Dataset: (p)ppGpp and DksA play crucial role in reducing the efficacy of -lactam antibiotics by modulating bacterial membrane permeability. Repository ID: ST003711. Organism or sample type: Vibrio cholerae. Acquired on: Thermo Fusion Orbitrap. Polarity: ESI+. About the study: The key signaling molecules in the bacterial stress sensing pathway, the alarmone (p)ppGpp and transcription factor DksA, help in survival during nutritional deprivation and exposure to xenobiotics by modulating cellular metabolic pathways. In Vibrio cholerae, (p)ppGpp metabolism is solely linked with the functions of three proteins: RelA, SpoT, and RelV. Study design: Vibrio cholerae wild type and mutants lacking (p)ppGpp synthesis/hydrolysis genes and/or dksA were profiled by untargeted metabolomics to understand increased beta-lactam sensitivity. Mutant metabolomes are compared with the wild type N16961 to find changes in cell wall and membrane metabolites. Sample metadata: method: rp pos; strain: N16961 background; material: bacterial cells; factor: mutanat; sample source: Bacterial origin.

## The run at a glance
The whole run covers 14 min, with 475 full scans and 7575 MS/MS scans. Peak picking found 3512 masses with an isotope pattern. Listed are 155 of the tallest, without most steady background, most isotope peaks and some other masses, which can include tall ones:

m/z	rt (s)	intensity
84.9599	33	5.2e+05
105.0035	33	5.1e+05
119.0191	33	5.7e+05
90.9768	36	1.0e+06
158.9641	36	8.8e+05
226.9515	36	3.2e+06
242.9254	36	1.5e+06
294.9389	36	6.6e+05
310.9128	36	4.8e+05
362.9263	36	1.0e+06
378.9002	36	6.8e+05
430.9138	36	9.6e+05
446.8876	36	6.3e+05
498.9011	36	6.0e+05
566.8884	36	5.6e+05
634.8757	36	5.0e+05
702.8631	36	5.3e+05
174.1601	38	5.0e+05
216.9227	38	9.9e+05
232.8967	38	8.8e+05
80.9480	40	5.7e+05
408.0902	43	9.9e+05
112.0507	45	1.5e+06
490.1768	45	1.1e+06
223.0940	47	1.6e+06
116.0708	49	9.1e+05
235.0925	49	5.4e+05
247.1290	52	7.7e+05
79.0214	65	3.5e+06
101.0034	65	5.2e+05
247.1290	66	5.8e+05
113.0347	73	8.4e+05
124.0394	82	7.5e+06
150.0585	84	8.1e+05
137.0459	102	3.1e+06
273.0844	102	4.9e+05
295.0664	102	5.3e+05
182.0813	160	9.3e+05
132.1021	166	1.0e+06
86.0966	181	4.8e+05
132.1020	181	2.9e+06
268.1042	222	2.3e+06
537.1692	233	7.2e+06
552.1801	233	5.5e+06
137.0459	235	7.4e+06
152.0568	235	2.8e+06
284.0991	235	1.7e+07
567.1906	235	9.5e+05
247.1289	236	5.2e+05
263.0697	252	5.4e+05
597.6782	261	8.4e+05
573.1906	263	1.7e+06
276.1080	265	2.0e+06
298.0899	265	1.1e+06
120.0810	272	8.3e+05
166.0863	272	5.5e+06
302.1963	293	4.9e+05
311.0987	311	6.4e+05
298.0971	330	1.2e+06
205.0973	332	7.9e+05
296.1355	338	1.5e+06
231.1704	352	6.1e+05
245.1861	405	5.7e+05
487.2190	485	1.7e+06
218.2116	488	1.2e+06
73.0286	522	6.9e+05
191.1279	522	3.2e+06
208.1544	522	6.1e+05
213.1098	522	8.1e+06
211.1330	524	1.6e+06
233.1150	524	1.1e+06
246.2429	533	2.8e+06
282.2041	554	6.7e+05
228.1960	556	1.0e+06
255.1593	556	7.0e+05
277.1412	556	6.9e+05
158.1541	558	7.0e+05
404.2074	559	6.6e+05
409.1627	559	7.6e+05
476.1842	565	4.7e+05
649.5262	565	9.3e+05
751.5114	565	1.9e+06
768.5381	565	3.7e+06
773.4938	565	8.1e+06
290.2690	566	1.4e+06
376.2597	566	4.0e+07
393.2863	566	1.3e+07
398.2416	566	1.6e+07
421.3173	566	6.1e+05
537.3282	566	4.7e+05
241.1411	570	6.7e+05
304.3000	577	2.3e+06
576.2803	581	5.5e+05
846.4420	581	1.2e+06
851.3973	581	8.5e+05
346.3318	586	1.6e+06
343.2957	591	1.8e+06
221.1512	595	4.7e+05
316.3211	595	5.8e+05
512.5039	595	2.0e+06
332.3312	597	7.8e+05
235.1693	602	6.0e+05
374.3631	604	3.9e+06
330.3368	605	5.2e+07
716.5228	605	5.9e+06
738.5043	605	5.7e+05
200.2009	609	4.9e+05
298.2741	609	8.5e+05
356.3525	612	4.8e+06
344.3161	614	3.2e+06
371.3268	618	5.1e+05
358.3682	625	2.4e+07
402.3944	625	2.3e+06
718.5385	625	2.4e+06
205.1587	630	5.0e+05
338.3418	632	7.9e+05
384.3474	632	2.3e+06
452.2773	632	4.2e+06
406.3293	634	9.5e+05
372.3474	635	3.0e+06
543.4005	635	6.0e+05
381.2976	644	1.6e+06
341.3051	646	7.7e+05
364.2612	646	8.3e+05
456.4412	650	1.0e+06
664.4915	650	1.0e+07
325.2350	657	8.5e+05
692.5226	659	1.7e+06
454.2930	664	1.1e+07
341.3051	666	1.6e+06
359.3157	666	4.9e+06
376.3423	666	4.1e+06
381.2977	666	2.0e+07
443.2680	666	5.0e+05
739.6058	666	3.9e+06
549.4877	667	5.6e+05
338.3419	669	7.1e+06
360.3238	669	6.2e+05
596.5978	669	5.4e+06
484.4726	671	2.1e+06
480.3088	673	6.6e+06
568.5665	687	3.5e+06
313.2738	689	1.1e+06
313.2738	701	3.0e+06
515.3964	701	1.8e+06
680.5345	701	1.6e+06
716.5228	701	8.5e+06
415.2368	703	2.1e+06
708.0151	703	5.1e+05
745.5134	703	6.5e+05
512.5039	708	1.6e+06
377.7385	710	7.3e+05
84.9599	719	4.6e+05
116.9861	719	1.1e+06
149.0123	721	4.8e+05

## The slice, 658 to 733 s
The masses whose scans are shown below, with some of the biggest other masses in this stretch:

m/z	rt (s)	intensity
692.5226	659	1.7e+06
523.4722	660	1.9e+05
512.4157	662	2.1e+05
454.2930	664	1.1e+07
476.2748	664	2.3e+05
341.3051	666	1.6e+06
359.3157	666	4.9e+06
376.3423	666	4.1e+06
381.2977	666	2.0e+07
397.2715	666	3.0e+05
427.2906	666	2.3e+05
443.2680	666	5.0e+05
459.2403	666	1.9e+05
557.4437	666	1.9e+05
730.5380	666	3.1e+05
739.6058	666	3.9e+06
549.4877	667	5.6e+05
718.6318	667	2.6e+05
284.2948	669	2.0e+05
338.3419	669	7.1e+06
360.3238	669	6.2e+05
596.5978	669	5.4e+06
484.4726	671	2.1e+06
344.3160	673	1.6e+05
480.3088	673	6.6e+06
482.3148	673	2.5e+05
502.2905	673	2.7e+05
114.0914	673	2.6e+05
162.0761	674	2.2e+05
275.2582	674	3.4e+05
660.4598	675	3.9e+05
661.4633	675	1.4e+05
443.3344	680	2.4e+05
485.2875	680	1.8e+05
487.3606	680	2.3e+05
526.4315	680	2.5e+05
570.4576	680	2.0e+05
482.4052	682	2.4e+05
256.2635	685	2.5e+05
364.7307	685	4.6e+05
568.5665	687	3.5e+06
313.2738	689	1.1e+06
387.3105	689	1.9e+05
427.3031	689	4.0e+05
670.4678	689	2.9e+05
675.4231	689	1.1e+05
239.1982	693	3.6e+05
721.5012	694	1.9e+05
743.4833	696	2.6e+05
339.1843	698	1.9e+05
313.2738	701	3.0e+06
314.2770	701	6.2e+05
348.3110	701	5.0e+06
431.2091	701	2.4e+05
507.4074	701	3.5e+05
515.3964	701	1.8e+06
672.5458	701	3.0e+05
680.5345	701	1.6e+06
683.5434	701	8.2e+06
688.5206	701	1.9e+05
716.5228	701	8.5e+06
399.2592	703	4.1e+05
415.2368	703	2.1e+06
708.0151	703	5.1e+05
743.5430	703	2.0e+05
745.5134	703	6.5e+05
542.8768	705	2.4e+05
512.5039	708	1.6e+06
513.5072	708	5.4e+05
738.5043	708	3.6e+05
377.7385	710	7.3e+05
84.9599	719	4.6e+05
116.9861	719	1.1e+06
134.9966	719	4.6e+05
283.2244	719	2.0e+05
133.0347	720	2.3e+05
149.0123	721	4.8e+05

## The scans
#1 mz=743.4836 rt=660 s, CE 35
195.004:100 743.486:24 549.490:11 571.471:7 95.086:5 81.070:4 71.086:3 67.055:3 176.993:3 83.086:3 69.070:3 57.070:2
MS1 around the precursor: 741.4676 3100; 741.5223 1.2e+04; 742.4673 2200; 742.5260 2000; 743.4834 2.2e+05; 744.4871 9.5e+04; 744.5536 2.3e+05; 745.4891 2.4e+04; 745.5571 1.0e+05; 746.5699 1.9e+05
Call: Likely formula C38H73O10P ([M+Na]+, ion C38H73NaO10P+). Class: Glycerophospholipids.
Fragment ions:
- 743.486 = C38H73NaO10P+ precursor
- 571.471 = C35H64NaO4+
- 549.490 = C35H65O4+
- 195.004 = C3H9NaO6P+
- 95.086 = C7H11+
- 81.070 = C6H9+

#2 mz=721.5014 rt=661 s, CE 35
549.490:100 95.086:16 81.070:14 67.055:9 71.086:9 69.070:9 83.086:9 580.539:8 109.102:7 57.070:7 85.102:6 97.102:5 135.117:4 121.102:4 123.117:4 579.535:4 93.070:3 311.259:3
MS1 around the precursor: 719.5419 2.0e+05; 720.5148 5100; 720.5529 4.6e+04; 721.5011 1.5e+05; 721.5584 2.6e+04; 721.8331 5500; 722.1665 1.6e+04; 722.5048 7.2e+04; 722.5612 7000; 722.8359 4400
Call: Comes out with scan 1, and together they fit one molecule, C38H73O10P, as [M+Na]+ there and [M+H]+ here. So this ion is probably C38H74O10P+.
Fragment ions:
- 549.490 = C35H65O4+
- 135.117 = C10H15+
- 121.102 = C9H13+
- 109.102 = C8H13+
- 97.102 = C7H13+
- 95.086 = C7H11+
- 85.102 = C6H13+
- 83.086 = C6H11+
- 81.070 = C6H9+
- 71.086 = C5H11+
- 69.070 = C5H9+
- 67.055 = C5H7+
- 57.070 = C4H9+

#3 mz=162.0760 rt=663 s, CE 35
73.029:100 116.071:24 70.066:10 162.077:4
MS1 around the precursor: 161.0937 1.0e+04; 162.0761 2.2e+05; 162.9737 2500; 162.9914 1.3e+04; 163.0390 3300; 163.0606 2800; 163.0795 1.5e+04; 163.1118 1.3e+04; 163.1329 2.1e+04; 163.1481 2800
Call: Ion formula C6H12NO4+; adduct and structure open.
Fragment ions:
- 162.077 = C6H12NO4+ precursor
- 116.071 = C5H10NO2+
- 73.029 = C3H5O2+
- 70.066 = C4H8N+

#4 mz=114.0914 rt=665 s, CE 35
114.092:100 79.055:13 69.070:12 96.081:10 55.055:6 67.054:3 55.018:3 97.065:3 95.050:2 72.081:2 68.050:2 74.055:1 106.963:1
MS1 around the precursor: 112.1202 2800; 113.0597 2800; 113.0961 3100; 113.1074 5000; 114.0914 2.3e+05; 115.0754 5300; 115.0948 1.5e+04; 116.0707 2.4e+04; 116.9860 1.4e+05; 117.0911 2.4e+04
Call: Ion formula C6H12NO+; adduct and structure open.
Fragment ions:
- 114.092 = C6H12NO+ precursor
- 97.065 = C6H9O+
- 96.081 = C6H10N+
- 79.055 = C6H7+
- 72.081 = C4H10N+
- 69.070 = C5H9+
- 68.050 = C4H6N+
- 67.054 = C5H7+
- 55.055 = C4H7+
- 55.018 = C3H3O+

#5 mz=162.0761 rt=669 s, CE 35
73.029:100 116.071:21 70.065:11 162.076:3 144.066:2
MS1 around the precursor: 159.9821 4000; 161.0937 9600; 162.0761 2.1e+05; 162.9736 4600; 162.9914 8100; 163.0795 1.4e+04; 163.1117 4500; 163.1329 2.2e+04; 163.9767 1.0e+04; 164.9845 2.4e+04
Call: Ion formula C6H12NO4+; adduct and structure open.
Fragment ions:
- 162.076 = C6H12NO4+ precursor
- 116.071 = C5H10NO2+
- 73.029 = C3H5O2+
- 70.065 = C4H8N+

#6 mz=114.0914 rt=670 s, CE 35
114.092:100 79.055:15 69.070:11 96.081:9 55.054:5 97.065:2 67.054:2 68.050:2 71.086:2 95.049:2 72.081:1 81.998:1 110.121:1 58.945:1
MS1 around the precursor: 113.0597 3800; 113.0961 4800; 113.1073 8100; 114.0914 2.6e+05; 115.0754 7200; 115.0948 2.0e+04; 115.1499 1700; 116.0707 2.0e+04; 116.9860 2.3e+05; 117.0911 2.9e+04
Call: Ion formula C6H12NO+; adduct and structure open.
Fragment ions:
- 114.092 = C6H12NO+ precursor
- 97.065 = C6H9O+
- 96.081 = C6H10N+
- 79.055 = C6H7+
- 72.081 = C4H10N+
- 71.086 = C5H11+
- 69.070 = C5H9+
- 68.050 = C4H6N+
- 67.054 = C5H7+
- 55.054 = C4H7+

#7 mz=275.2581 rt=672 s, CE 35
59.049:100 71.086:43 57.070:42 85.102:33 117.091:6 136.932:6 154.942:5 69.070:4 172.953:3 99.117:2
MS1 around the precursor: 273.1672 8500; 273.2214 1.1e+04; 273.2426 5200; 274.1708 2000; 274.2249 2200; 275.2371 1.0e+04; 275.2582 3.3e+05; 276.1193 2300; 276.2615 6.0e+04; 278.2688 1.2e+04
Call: Likely formula C16H34O3 ([M+H]+, ion C16H35O3+).
Structure candidates for C16H34O3 [M+H]+, most likely first:
- 1-(1-decoxypropan-2-yloxy)propan-2-ol, CCCCCCCCCCOCC(C)OCC(C)O, p=11%
- CC(C)CCCC(C)CCOCC(C)OCC(C)O (in silico), p=8%
- something else, p=81%
Fragment ions:
- 117.091 = C6H13O2+
- 85.102 = C6H13+
- 71.086 = C5H11+
- 69.070 = C5H9+
- 59.049 = C3H7O+
- 57.070 = C4H9+

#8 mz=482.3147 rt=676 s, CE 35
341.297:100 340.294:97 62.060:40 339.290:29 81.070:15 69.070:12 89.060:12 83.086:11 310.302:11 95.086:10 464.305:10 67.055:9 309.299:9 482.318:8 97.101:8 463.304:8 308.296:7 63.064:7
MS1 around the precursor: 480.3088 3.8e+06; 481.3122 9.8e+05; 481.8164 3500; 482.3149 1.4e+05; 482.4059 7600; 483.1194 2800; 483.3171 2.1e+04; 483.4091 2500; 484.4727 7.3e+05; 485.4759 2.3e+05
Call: Neutral losses: C2H8NO4P to 341.297. By mass alone: 97.101 C7H13+, 95.086 C7H11+, 89.060 C4H9O2+, 83.086 C6H11+, 81.070 C6H9+, 69.070 C5H9+, 67.055 C5H7+, 62.060 C2H8NO+. No confident formula. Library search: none.

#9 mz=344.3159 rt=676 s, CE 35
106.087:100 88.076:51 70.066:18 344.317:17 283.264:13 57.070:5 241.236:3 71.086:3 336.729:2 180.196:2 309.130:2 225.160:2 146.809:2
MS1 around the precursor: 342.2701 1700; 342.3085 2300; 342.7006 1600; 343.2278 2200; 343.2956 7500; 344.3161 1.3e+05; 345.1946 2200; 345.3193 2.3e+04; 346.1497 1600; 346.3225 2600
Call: [M+H]+ of C20H41NO3; probably N,N-bis(2-hydroxyethyl)hexadecanamide, CCCCCCCCCCCCCCCC(=O)N(CCO)CCO or a near isomer. Class: Fatty Acyls.
Fragment ions:
- 344.317 = C20H42NO3+ precursor
- 283.264 = C18H35O2+
- 106.087 = C4H12NO2+
- 88.076 = C4H10NO+
- 70.066 = C4H8N+
- 57.070 = C4H9+

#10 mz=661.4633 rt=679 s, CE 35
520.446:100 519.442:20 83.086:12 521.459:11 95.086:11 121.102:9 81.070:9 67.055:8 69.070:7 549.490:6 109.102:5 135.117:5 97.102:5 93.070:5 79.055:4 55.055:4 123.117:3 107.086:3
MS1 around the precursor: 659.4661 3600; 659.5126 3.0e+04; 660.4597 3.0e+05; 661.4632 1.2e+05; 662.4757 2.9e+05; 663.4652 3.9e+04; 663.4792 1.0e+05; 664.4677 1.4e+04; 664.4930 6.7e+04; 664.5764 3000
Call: Ion formula C35H67NO8P+; adduct and structure open. The selected precursor is its M+1 isotope peak.

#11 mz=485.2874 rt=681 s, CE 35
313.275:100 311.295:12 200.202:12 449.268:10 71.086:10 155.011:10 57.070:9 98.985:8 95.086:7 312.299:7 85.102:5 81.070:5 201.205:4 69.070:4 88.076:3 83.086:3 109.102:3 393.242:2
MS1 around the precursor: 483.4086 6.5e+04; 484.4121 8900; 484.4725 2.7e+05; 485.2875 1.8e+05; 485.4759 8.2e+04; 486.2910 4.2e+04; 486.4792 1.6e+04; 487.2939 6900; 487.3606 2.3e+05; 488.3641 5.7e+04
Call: Tentatively the lipid LPG 16:0 (C22H45O9P, [M+H]+).
Fragment ions:
- 449.268 = C22H42O7P+
- 313.275 = C19H37O3+
- 311.295 = C20H39O2+
- 155.011 = C3H8O5P+
- 98.985 = H4O4P+
- 95.086 = C7H11+
- 85.102 = C6H13+
- 81.070 = C6H9+
- 71.086 = C5H11+
- 57.070 = C4H9+

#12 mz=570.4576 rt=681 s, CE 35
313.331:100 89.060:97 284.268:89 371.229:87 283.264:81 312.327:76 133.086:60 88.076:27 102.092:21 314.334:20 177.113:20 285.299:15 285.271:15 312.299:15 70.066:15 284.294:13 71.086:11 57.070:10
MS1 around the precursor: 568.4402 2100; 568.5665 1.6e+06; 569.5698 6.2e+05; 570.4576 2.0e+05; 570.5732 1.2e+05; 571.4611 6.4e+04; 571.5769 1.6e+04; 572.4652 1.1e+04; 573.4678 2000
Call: Ion formula probably C29H64NO9+.
Fragment ions:
- 371.229 = C16H35O9+
- 312.327 = C20H42NO+
- 283.264 = C18H35O2+
- 177.113 = C8H17O4+
- 133.086 = C6H13O3+
- 89.060 = C4H9O2+
- 71.086 = C5H11+
- 57.070 = C4H9+

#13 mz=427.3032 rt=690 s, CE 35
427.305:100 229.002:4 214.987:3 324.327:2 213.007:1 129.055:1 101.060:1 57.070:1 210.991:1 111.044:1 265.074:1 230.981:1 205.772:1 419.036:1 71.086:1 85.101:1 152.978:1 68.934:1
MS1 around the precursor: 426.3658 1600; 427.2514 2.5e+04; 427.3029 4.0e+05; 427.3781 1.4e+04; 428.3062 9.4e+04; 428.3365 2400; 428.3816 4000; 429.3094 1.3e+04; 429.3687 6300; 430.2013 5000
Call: Ion formula C22H44NaO6+; adduct and structure open. Another ion of the same compound would help confirm this.

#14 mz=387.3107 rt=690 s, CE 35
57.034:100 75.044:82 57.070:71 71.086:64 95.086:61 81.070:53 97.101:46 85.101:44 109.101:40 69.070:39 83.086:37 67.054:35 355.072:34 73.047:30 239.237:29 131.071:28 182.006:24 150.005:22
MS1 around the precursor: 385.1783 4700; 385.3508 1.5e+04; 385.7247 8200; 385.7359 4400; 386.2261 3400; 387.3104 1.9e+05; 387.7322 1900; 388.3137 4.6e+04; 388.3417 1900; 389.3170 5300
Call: Likely formula C22H42O5 ([M+H]+, ion C22H43O5+).
Fragment ions:
- 239.237 = C16H31O+
- 131.071 = C6H11O3+
- 109.101 = C8H13+
- 97.101 = C7H13+
- 95.086 = C7H11+
- 85.101 = C6H13+
- 83.086 = C6H11+
- 81.070 = C6H9+
- 75.044 = C3H7O2+
- 71.086 = C5H11+
- 69.070 = C5H9+
- 67.054 = C5H7+
- 57.070 = C4H9+
- 57.034 = C3H5O+

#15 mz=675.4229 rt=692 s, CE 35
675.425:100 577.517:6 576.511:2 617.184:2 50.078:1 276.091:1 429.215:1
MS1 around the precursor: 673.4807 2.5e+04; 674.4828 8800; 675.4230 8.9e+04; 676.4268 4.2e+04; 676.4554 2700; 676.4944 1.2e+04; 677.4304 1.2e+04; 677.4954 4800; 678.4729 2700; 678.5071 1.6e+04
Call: Ion formula probably C40H60NaO7+. Another ion of the same compound would help confirm this.

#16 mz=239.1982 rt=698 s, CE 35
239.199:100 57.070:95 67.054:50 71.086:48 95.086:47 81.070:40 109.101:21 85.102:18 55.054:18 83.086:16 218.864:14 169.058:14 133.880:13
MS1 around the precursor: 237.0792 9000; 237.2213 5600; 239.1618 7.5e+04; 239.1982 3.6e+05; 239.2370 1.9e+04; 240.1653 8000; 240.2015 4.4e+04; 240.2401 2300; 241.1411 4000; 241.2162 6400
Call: Ion formula probably C13H28NaO2+.
Structure candidates for C13H28O2 [M+Na]+, most likely first:
- 2-undecoxyethanol, CCCCCCCCCCCOCCO, p=18%
- something else, p=82%
Fragment ions:
- 239.199 = C13H28NaO2+ precursor
- 109.101 = C8H13+
- 95.086 = C7H11+
- 85.102 = C6H13+
- 83.086 = C6H11+
- 81.070 = C6H9+
- 71.086 = C5H11+
- 67.054 = C5H7+
- 57.070 = C4H9+
- 55.054 = C4H7+

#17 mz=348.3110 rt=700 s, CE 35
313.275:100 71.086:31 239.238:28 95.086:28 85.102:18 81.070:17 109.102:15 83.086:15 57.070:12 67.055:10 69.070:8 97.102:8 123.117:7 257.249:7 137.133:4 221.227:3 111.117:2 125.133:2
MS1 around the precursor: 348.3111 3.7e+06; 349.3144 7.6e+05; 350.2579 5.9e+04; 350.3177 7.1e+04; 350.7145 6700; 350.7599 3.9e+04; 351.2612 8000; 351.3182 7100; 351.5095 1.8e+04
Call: C19H38O4, seen as [M+NH4]+: MG 16:0. Branching and the place of the chain on the backbone are not determined.
Fragment ions:
- 313.275 = C19H37O3+
- 257.249 = C16H33O2+
- 239.238 = C16H31O+
- 137.133 = C10H17+
- 125.133 = C9H17+
- 123.117 = C9H15+
- 111.117 = C8H15+
- 109.102 = C8H13+
- 97.102 = C7H13+
- 95.086 = C7H11+
- 85.102 = C6H13+
- 83.086 = C6H11+
- 81.070 = C6H9+
- 71.086 = C5H11+

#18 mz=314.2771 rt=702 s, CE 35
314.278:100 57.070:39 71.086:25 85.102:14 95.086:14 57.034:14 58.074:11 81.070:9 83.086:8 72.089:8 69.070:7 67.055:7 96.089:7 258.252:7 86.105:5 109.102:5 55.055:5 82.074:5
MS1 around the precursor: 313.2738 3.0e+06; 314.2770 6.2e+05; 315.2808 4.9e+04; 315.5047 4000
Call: Ion formula C19H37O3+; adduct and structure open. The selected precursor is its M+1 isotope peak.

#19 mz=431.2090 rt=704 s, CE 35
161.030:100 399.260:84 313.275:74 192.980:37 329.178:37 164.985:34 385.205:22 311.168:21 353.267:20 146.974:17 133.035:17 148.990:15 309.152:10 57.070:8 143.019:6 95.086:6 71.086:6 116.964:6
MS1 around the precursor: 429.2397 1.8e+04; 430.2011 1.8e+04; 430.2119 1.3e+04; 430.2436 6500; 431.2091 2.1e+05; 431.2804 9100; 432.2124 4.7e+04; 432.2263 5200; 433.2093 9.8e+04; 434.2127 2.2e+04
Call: Neutral losses: CH2O2 to 385.205. By mass alone: 95.086 C7H11+, 71.086 C5H11+, 57.070 C4H9+. No confident formula. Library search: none.

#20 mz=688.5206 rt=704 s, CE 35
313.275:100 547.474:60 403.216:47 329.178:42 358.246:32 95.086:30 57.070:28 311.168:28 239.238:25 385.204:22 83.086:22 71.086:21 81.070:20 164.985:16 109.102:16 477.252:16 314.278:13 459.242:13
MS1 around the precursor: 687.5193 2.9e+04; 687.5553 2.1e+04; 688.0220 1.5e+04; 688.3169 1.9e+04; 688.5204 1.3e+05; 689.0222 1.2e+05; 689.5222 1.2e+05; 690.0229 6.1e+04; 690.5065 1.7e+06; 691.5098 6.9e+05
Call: By mass alone: 109.102 C8H13+, 95.086 C7H11+, 83.086 C6H11+, 81.070 C6H9+, 71.086 C5H11+, 57.070 C4H9+. No confident formula. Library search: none. The spectrum may be mixed.

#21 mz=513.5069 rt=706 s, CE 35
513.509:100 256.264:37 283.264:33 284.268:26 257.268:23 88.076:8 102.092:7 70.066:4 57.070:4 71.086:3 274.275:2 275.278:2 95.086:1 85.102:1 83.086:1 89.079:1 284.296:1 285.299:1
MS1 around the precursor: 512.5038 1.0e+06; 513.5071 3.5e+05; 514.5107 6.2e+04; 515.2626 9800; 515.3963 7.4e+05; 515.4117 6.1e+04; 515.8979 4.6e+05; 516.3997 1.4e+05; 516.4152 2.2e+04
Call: Ion formula C32H66NO3+; adduct and structure open. The selected precursor is its M+1 isotope peak.

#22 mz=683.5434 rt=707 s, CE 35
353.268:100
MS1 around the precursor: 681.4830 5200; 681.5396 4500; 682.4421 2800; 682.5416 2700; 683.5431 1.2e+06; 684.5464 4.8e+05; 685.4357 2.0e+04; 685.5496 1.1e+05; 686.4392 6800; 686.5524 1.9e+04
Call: Comes out with scan 17, and the two masses fit one molecule, C19H38O4, as [M+NH4]+ there and [2M+Na]+ here. Likely the lipid MG 16:0 (C19H38O4, [2M+Na]+). Another ion of the same compound would help confirm this.
Fragment ions:
- 353.268 = C19H38NaO4+

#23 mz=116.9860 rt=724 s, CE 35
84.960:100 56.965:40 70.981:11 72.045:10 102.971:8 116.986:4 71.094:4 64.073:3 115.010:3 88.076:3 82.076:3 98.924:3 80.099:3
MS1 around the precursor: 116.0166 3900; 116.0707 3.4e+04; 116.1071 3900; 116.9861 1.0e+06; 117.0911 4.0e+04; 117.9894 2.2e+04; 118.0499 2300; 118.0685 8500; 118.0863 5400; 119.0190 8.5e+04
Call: Likely inorganic or metal-containing ion.

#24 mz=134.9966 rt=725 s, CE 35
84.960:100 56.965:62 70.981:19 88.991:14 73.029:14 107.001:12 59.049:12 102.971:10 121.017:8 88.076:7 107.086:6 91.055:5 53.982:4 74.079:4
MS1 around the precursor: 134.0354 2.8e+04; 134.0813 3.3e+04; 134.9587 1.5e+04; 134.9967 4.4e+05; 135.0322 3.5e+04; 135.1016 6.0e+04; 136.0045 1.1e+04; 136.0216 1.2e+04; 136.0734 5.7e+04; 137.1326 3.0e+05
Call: Likely metal adduct ion.

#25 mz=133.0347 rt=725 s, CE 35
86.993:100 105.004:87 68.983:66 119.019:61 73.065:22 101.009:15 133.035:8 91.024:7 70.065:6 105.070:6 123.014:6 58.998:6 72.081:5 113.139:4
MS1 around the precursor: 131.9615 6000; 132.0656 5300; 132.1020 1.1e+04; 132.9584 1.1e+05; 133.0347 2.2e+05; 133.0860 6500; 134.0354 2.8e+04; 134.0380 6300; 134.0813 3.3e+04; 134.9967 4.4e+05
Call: Probably not a sample metabolite as such: magnesium adduct ion, MgC3H9O4+.

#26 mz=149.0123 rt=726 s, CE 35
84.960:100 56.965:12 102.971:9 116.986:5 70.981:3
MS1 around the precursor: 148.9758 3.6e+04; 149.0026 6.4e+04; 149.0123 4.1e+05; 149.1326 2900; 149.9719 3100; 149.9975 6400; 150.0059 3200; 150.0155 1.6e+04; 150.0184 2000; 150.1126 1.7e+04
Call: Probably not a sample metabolite as such: calcium adduct ion, CaC3H9O4+.

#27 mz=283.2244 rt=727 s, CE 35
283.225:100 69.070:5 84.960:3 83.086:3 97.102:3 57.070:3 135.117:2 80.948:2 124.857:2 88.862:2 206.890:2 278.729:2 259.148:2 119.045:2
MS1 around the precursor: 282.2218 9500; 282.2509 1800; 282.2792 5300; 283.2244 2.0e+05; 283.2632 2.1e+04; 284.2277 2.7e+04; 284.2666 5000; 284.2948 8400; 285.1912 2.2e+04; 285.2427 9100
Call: Ion formula C15H32NaO3+; adduct and structure open. Another ion of the same compound would help confirm this.

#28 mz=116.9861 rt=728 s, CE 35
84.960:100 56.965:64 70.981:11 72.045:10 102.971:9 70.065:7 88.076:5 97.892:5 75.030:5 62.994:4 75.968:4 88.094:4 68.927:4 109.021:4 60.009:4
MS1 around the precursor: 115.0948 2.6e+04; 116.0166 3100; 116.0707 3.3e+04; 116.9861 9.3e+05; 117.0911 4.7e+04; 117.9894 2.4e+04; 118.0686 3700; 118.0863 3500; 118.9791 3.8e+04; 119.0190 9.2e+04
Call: Likely inorganic or metal-containing ion.

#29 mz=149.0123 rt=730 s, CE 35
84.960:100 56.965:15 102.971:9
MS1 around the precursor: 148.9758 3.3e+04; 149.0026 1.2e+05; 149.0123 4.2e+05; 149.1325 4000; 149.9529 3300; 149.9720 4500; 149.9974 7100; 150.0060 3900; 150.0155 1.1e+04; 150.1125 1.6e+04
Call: Probably not a sample metabolite as such: calcium adduct ion, CaC3H9O4+.

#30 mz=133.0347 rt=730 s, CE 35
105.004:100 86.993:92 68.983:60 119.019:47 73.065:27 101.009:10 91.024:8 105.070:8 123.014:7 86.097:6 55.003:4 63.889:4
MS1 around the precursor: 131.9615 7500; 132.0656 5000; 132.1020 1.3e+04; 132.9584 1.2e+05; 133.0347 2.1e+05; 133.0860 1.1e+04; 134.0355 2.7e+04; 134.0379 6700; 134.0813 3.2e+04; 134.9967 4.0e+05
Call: Probably not a sample metabolite as such: magnesium adduct ion, MgC3H9O4+.

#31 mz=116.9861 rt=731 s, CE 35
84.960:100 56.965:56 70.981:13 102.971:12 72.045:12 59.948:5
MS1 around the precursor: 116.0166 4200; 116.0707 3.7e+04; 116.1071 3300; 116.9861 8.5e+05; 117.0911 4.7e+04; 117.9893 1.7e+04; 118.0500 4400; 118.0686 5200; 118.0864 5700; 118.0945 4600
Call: Likely inorganic or metal-containing ion.

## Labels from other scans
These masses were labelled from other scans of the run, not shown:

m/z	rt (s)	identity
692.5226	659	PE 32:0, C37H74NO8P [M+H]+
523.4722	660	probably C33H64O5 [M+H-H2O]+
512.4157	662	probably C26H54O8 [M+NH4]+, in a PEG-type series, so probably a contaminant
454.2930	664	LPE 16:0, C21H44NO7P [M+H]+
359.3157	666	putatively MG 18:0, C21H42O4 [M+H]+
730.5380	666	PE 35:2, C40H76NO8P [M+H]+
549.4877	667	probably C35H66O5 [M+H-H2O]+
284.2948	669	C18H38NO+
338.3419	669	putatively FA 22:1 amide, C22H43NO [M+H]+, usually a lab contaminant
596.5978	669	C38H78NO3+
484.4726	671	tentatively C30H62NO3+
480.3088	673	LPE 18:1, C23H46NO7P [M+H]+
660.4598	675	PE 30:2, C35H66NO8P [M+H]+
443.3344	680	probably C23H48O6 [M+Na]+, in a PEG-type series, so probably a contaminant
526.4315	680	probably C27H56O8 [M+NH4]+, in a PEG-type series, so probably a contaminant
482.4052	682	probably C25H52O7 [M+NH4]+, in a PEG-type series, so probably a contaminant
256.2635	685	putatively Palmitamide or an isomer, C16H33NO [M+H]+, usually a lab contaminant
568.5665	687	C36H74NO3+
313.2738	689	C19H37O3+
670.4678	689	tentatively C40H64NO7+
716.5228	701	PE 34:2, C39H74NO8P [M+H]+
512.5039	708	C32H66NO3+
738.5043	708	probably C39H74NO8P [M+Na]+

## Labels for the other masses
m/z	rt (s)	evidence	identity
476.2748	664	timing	probably [M+Na]+ of the molecule that gives 454.2930 (LPE 16:0)
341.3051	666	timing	probably [M+H-H2O]+ of the molecule that gives 359.3157 (putatively MG 18:0)
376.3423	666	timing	probably [M+NH4]+ of the molecule that gives 359.3157 (putatively MG 18:0)
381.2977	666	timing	probably [M+Na]+ of the molecule that gives 359.3157 (putatively MG 18:0)
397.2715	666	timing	probably [M+K]+ of the molecule that gives 359.3157 (putatively MG 18:0)
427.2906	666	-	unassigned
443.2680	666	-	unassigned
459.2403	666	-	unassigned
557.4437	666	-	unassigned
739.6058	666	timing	probably [2M+Na]+ of the molecule that gives 359.3157 (putatively MG 18:0)
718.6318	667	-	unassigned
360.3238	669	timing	probably [M+Na]+ of the molecule that gives 338.3419 (putatively FA 22:1 amide), usually a lab contaminant
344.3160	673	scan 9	likely N,N-bis(2-hydroxyethyl)hexadecanamide or an isomer, C20H41NO3 [M+H]+, usually a lab contaminant
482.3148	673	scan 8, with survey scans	probably an isotope peak of 480.3088
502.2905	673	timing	probably [M+Na]+ of the molecule that gives 480.3088 (LPE 18:1)
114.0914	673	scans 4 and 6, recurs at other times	C6H12NO+ (perhaps background, or a peak's tail)
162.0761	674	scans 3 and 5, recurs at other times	C6H12NO4+ (perhaps background, or a peak's tail)
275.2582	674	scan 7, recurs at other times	probably C16H34O3 [M+H]+ (perhaps background, or a peak's tail)
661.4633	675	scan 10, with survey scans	probably an isotope peak of 660.4598
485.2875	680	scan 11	tentatively LPG 16:0, C22H45O9P [M+H]+
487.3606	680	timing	probably [M+Na]+ of the molecule that gives 482.4052 (C25H52O7), in a PEG-type series, so probably a contaminant
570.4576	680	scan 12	tentatively C29H64NO9+, in a PEG-type series, so probably a contaminant
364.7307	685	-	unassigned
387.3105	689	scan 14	probably C22H42O5 [M+H]+
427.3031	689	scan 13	probably C22H44NaO6+
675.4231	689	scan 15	tentatively C40H60NaO7+
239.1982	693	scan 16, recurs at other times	tentatively C13H28NaO2+ (perhaps background, or a peak's tail)
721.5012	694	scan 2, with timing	probably [M+H]+ of the molecule that gives 743.4833 (C38H73O10P)
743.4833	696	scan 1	probably C38H73O10P [M+Na]+
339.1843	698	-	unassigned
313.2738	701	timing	probably [M+H-H2O]+ of the molecule that gives 348.3110 (putatively MG 16:0)
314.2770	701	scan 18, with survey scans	probably an isotope peak of 313.2738
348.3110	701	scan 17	putatively MG 16:0, C19H38O4 [M+NH4]+
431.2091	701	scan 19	unassigned
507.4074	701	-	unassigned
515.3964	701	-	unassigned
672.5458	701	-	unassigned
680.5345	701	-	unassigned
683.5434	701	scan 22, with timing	probably [2M+Na]+ of the molecule that gives 348.3110 (putatively MG 16:0)
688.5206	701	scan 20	unassigned
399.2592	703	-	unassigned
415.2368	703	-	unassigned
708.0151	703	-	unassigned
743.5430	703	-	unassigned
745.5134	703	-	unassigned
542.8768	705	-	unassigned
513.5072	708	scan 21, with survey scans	probably an isotope peak of 512.5039
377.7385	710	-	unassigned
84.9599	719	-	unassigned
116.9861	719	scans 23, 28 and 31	probably an inorganic or metal-containing ion
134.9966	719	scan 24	probably a metal adduct ion
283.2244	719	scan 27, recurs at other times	probably C15H32NaO3+ (perhaps background, or a peak's tail)
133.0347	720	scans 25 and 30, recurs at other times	probably a magnesium adduct ion (perhaps background, or a peak's tail)
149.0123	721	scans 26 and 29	probably a calcium adduct ion

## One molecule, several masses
- At 664 s, 2 masses probably come from one molecule, LPE 16:0 (C21H44NO7P): 454.2930 [M+H]+ and 476.2748 [M+Na]+.
- At 666 s, 6 masses probably come from one molecule, putatively MG 18:0 (C21H42O4): 359.3157 [M+H]+, 381.2977 [M+Na]+, 376.3423 [M+NH4]+, 397.2715 [M+K]+, 341.3051 [M+H-H2O]+ and 739.6058 [2M+Na]+.
- At 669 s, 2 masses probably come from one molecule, putatively FA 22:1 amide (C22H43NO), usually a lab contaminant: 338.3419 [M+H]+ and 360.3238 [M+Na]+.
- At 673 s, 2 masses probably come from one molecule, LPE 18:1 (C23H46NO7P): 480.3088 [M+H]+ and 502.2905 [M+Na]+.
- At 682 s, 2 masses probably come from one molecule, C25H52O7, in a PEG-type series, so probably a contaminant: 482.4052 [M+NH4]+ and 487.3606 [M+Na]+.
- At 696 s, 2 masses probably come from one molecule, C38H73O10P: 743.4833 [M+Na]+ and 721.5012 [M+H]+.
- At 701 s, 3 masses probably come from one molecule, putatively MG 16:0 (C19H38O4): 348.3110 [M+NH4]+, 313.2738 [M+H-H2O]+ and 683.5434 [2M+Na]+.